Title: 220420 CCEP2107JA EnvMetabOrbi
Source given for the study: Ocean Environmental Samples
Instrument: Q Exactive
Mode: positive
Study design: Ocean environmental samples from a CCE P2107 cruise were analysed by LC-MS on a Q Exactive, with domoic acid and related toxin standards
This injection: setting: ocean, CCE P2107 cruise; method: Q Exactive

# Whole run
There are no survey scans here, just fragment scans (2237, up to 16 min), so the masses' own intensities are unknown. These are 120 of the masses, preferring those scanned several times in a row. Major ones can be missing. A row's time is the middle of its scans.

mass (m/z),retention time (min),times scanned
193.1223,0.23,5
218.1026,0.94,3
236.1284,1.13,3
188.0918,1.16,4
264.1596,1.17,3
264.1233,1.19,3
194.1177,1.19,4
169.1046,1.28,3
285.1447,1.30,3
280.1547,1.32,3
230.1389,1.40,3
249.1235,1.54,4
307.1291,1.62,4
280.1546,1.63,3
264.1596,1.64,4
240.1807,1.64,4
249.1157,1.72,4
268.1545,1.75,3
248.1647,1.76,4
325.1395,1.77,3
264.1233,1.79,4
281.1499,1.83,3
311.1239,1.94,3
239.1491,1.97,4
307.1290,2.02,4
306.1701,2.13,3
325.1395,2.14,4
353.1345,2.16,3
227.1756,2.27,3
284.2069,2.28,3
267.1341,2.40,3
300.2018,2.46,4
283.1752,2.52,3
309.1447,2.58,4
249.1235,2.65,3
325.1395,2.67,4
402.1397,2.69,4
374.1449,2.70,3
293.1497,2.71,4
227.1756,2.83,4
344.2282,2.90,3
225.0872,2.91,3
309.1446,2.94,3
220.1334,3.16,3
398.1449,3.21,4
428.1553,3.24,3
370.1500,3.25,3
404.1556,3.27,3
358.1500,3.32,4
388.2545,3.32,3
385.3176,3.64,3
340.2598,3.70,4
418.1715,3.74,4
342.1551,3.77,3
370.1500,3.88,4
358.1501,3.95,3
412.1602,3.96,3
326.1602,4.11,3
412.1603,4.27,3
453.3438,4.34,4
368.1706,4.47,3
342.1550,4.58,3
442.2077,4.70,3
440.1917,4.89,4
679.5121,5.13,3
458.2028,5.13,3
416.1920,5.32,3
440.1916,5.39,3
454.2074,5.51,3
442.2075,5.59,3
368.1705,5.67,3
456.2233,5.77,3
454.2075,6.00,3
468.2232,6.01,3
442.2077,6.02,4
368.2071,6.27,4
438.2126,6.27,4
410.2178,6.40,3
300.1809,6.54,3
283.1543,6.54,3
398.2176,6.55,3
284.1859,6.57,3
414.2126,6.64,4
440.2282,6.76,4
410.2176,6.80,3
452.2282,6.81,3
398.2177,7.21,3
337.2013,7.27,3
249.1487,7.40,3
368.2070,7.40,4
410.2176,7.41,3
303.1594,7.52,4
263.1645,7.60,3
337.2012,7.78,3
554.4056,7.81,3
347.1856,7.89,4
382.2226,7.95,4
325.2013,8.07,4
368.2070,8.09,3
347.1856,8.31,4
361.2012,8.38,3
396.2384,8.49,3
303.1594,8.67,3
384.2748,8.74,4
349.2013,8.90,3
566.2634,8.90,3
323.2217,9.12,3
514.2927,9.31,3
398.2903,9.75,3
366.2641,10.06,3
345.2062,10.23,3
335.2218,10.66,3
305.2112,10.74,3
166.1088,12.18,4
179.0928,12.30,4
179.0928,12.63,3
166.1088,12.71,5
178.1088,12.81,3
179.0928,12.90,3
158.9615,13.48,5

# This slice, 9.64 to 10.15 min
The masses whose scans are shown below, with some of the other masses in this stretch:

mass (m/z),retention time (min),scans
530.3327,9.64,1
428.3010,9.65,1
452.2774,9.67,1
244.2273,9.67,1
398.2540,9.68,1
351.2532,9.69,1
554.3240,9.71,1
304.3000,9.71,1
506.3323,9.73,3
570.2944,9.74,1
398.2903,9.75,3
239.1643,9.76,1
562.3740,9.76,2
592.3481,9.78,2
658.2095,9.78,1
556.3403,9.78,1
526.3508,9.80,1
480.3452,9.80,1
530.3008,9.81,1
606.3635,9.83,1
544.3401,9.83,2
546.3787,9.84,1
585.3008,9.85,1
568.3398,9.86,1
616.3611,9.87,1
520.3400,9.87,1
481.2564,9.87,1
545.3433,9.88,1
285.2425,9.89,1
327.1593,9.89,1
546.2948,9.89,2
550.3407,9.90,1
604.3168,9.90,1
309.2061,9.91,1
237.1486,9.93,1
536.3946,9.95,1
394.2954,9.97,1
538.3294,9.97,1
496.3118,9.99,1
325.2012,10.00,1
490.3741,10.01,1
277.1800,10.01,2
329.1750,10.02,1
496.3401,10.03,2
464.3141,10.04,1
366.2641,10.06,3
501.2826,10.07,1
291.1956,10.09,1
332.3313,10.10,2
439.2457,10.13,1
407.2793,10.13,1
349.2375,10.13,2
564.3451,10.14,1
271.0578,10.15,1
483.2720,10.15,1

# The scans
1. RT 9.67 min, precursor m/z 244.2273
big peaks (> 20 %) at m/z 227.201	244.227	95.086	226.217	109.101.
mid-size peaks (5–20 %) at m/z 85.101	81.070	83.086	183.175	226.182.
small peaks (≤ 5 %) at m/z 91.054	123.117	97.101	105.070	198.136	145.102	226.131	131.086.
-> Neutral losses: NH3 to 227.201, H2O to 226.217. Peaks explained: 227.201 C14H27O2+, 226.217 C14H28NO+, 109.101 C8H13+, 95.086 C7H11+, 85.101 C6H13+, 81.070 C6H9+. [M+H]+ of C14H29NO2; a weak lead is N-(3-hydroxypropyl)undecanamide, CCCCCCCCCCC(=O)NCCCO or something close to it. Likely class: Organonitrogen compounds.

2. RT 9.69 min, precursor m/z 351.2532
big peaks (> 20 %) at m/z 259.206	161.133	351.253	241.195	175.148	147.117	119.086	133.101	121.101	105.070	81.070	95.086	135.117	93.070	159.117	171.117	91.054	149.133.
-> Peaks explained: 259.206 C18H27O+, 161.133 C12H17+. Composition C21H35O4+; not identified further.

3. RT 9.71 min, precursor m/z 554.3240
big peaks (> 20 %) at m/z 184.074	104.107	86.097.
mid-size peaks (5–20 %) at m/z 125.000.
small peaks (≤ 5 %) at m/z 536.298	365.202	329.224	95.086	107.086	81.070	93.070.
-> Fragments are those of a lysophosphatidylcholine. Mass fits LPC 21:6, C29H48NO7P, as [M+H]+. The chain is known only by its carbons and double bonds.

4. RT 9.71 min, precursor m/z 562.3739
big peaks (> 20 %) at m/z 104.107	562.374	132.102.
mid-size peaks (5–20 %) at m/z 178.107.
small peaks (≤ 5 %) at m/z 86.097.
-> [M+H]+ of C32H51NO7; a weak lead is LDGCC 22:6, CCC=CCC=CCC=CCC=CCC=CCC=CCCC(=O)OCC(O)COC(OCC[N+](C)(C)C)C(=O)[O-] or something close to it. Likely class: Glycerolipids.

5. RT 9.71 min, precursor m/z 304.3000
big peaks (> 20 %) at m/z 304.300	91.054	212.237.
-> Benzododecinium, CCCCCCCCCCCC[N+](C)(C)Cc1ccccc1 or a close isomer (C21H38N, [M]+). Likely class: Benzene and substituted derivatives.

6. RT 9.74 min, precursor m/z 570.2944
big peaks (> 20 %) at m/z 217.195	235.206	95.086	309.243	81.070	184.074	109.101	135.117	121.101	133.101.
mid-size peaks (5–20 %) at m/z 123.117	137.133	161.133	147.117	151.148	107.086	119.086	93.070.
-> Small ions: 135.117 C10H15+, 123.117 C9H15+, 109.101 C8H13+, 95.086 C7H11+, 81.070 C6H9+. Candidate ion formulas, none certain: C27H45N3O8P+, score 0.22; C28H45ClN3O7+, score 0.10; C25H48NO11S+, score 0.09. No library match.

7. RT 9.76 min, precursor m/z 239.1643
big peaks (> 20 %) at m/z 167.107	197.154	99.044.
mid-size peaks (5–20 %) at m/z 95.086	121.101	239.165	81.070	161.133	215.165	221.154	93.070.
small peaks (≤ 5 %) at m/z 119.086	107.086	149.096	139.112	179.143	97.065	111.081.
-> Composition C14H23O3+; not identified further.

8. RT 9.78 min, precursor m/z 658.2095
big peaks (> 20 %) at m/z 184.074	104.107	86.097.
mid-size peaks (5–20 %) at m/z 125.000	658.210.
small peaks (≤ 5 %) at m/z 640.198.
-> Small ions: 104.107 C5H14NO+, 86.097 C5H12N+. Often a marker: 104.107 (choline); isomers are possible. No formula scored well. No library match.

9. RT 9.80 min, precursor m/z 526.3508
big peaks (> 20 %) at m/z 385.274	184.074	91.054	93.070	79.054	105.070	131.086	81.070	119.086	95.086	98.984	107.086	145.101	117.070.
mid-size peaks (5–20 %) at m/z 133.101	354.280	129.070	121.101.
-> Composition C25H53NO8P+; not identified further. Likely class: Glycerophospholipids. This scan alone may not settle the call.

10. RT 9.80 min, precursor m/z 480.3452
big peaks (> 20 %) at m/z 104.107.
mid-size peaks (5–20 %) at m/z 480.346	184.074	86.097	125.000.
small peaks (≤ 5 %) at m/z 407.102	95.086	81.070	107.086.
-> Probably LPC O-16:1, C24H50NO6P, as [M+H]+.

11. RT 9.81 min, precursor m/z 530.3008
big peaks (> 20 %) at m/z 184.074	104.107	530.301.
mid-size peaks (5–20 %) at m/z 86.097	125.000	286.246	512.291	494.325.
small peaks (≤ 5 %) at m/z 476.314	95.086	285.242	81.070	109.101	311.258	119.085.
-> Small ions: 104.107 C5H14NO+, 86.097 C5H12N+. Often a marker: 104.107 (choline); isomers are possible. No formula scored well. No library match.

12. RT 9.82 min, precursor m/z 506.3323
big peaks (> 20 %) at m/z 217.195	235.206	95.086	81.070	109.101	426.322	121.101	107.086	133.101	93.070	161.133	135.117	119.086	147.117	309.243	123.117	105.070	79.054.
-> Best ion formula, uncertain: C25H48NO9+.

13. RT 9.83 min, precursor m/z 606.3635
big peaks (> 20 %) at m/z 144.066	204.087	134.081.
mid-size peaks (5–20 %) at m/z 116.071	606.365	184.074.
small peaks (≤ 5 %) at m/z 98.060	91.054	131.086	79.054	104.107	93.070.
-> Small ions: 144.066 C6H10NO3+, 134.081 C5H12NO3+, 116.071 C5H10NO2+. Candidate ion formulas, none certain: C33H52NO9+, score 0.74. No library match.

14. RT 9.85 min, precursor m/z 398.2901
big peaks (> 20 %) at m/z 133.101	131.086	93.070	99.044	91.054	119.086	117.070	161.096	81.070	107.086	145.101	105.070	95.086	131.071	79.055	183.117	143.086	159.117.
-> Fragment formulas: 131.086 C10H11+, 93.070 C7H9+. Likely formula C22H36O5 ([M+NH4]+, ion C22H40NO5+).

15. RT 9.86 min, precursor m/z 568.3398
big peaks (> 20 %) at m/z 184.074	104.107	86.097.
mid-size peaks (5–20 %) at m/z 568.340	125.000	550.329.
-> Assigned product ions: 184.074 C5H15NO4P+, 104.107 C5H14NO+, 86.097 C5H12N+. [M+H]+ of LPC 22:6, C30H50NO7P (rule-based lipid annotation).

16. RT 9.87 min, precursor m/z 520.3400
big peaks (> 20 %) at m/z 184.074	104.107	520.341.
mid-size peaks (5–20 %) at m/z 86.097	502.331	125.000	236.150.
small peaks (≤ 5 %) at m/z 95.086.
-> Fragment formulas: 502.331 C26H49NO6P+, 184.074 C5H15NO4P+, 104.107 C5H14NO+, 86.097 C5H12N+. [M+H]+ of LPC 18:2, C26H50NO7P (rule-based lipid annotation). Double-bond position and branching are not determined.

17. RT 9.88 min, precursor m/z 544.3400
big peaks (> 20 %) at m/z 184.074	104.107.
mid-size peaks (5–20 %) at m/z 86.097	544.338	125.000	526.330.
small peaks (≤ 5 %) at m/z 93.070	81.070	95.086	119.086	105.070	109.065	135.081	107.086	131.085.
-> Lipid: LPC 20:4 (C28H50NO7P, [M+H]+).

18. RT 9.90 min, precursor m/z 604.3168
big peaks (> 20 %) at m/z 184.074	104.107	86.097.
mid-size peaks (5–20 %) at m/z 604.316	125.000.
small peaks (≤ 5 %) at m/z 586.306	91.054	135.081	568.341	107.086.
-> Small ions: 104.107 C5H14NO+, 86.097 C5H12N+. Often a marker: 104.107 (choline); isomers are possible. No formula scored well. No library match.

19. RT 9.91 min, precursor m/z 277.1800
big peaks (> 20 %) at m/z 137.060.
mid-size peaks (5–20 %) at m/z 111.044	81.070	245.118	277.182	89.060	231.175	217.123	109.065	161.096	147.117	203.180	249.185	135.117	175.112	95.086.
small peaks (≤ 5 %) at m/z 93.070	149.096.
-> Composition C17H25O3+; not identified further.

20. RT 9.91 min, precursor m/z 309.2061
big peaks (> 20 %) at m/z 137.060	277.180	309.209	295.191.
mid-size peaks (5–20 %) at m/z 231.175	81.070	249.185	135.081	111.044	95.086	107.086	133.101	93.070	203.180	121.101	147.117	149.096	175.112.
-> Assigned ions: 295.191 C17H27O4+, 277.180 C17H25O3+, 137.060 C8H9O2+. Composition C18H29O4+; not identified further.

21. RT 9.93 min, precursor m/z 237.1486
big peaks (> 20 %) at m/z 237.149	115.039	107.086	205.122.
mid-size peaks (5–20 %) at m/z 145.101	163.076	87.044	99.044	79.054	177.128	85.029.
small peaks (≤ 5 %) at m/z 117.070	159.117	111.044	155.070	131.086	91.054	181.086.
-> Composition C14H21O3+; not identified further.

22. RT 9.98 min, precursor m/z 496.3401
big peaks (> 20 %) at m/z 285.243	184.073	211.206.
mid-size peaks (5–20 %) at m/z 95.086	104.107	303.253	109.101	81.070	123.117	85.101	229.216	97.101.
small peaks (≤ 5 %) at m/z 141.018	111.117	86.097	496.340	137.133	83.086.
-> Composition C24H51NO7P+; not identified further. Likely class: Glycerophospholipids.

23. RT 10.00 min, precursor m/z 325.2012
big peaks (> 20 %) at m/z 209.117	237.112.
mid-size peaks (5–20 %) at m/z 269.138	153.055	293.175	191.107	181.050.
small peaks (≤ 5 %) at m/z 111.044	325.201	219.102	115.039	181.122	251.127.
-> Best ion formula, uncertain: C18H29O5+.

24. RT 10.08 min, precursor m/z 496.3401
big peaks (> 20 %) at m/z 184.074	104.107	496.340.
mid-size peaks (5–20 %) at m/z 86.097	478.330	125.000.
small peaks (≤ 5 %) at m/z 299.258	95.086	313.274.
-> Level 3: LPC 16:0 | C24H50NO7P | [M+H]+.

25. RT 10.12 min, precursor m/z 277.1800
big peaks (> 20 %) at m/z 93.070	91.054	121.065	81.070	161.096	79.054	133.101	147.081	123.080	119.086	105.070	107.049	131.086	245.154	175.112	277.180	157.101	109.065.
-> Assigned product ions: 161.096 C11H13O+, 121.065 C8H9O+, 93.070 C7H9+, 91.054 C7H7+, 81.070 C6H9+, 79.054 C6H7+. Composition C17H25O3+; not identified further.

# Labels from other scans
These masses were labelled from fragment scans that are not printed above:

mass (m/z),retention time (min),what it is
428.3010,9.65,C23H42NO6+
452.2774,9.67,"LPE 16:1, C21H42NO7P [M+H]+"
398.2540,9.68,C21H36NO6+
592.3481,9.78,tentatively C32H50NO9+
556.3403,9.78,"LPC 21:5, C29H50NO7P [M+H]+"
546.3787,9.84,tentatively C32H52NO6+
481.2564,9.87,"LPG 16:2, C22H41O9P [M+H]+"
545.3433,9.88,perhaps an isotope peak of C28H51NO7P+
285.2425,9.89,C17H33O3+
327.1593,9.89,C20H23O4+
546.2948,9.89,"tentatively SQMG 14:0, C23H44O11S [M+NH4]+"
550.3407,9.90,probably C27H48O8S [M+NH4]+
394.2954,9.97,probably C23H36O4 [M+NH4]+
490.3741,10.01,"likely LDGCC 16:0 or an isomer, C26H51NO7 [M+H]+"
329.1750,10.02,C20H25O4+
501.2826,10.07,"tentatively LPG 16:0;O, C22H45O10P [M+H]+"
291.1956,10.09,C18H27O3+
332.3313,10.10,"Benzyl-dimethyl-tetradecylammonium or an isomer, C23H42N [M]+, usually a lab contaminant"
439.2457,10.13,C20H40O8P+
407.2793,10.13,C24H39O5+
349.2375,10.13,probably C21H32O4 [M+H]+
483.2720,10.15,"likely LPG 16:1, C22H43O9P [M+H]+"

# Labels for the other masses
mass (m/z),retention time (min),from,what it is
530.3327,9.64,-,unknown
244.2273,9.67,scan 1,"tentatively N-(3-hydroxypropyl)undecanamide or an isomer, C14H29NO2 [M+H]+"
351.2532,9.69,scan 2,C21H35O4+
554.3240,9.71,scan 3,"LPC 21:6, C29H48NO7P [M+H]+"
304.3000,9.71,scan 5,"Benzododecinium or an isomer, C21H38N [M]+, usually a lab contaminant"
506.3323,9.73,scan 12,tentatively C25H48NO9+
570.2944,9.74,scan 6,unknown
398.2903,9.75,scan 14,probably C22H36O5 [M+NH4]+
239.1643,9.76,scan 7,C14H23O3+
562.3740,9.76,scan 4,"tentatively LDGCC 22:6 or an isomer, C32H51NO7 [M+H]+"
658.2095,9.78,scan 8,unknown
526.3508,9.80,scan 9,probably C25H53NO8P+
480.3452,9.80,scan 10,"likely LPC O-16:1, C24H50NO6P [M+H]+"
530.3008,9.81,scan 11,unknown
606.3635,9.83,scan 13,unknown
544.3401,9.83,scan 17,"LPC 20:4, C28H50NO7P [M+H]+"
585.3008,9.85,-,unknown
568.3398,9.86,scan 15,"LPC 22:6, C30H50NO7P [M+H]+"
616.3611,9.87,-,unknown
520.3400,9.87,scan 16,"LPC 18:2, C26H50NO7P [M+H]+"
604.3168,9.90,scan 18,unknown
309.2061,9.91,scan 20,C18H29O4+
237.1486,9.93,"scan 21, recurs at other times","C14H21O3+ (perhaps background, or a peak's tail)"
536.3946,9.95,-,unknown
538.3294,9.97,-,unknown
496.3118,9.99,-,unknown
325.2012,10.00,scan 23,tentatively C18H29O5+
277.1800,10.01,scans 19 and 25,C17H25O3+
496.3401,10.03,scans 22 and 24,"LPC 16:0, C24H50NO7P [M+H]+"
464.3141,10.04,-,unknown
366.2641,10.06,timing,probably [M+NH4]+ of the molecule that gives 349.2375 (C21H32O4)
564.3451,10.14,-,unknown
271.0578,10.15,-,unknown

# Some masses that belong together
- At 10.13 min, 2 masses probably come from one molecule, C21H32O4: 349.2375 [M+H]+ and 366.2641 [M+NH4]+.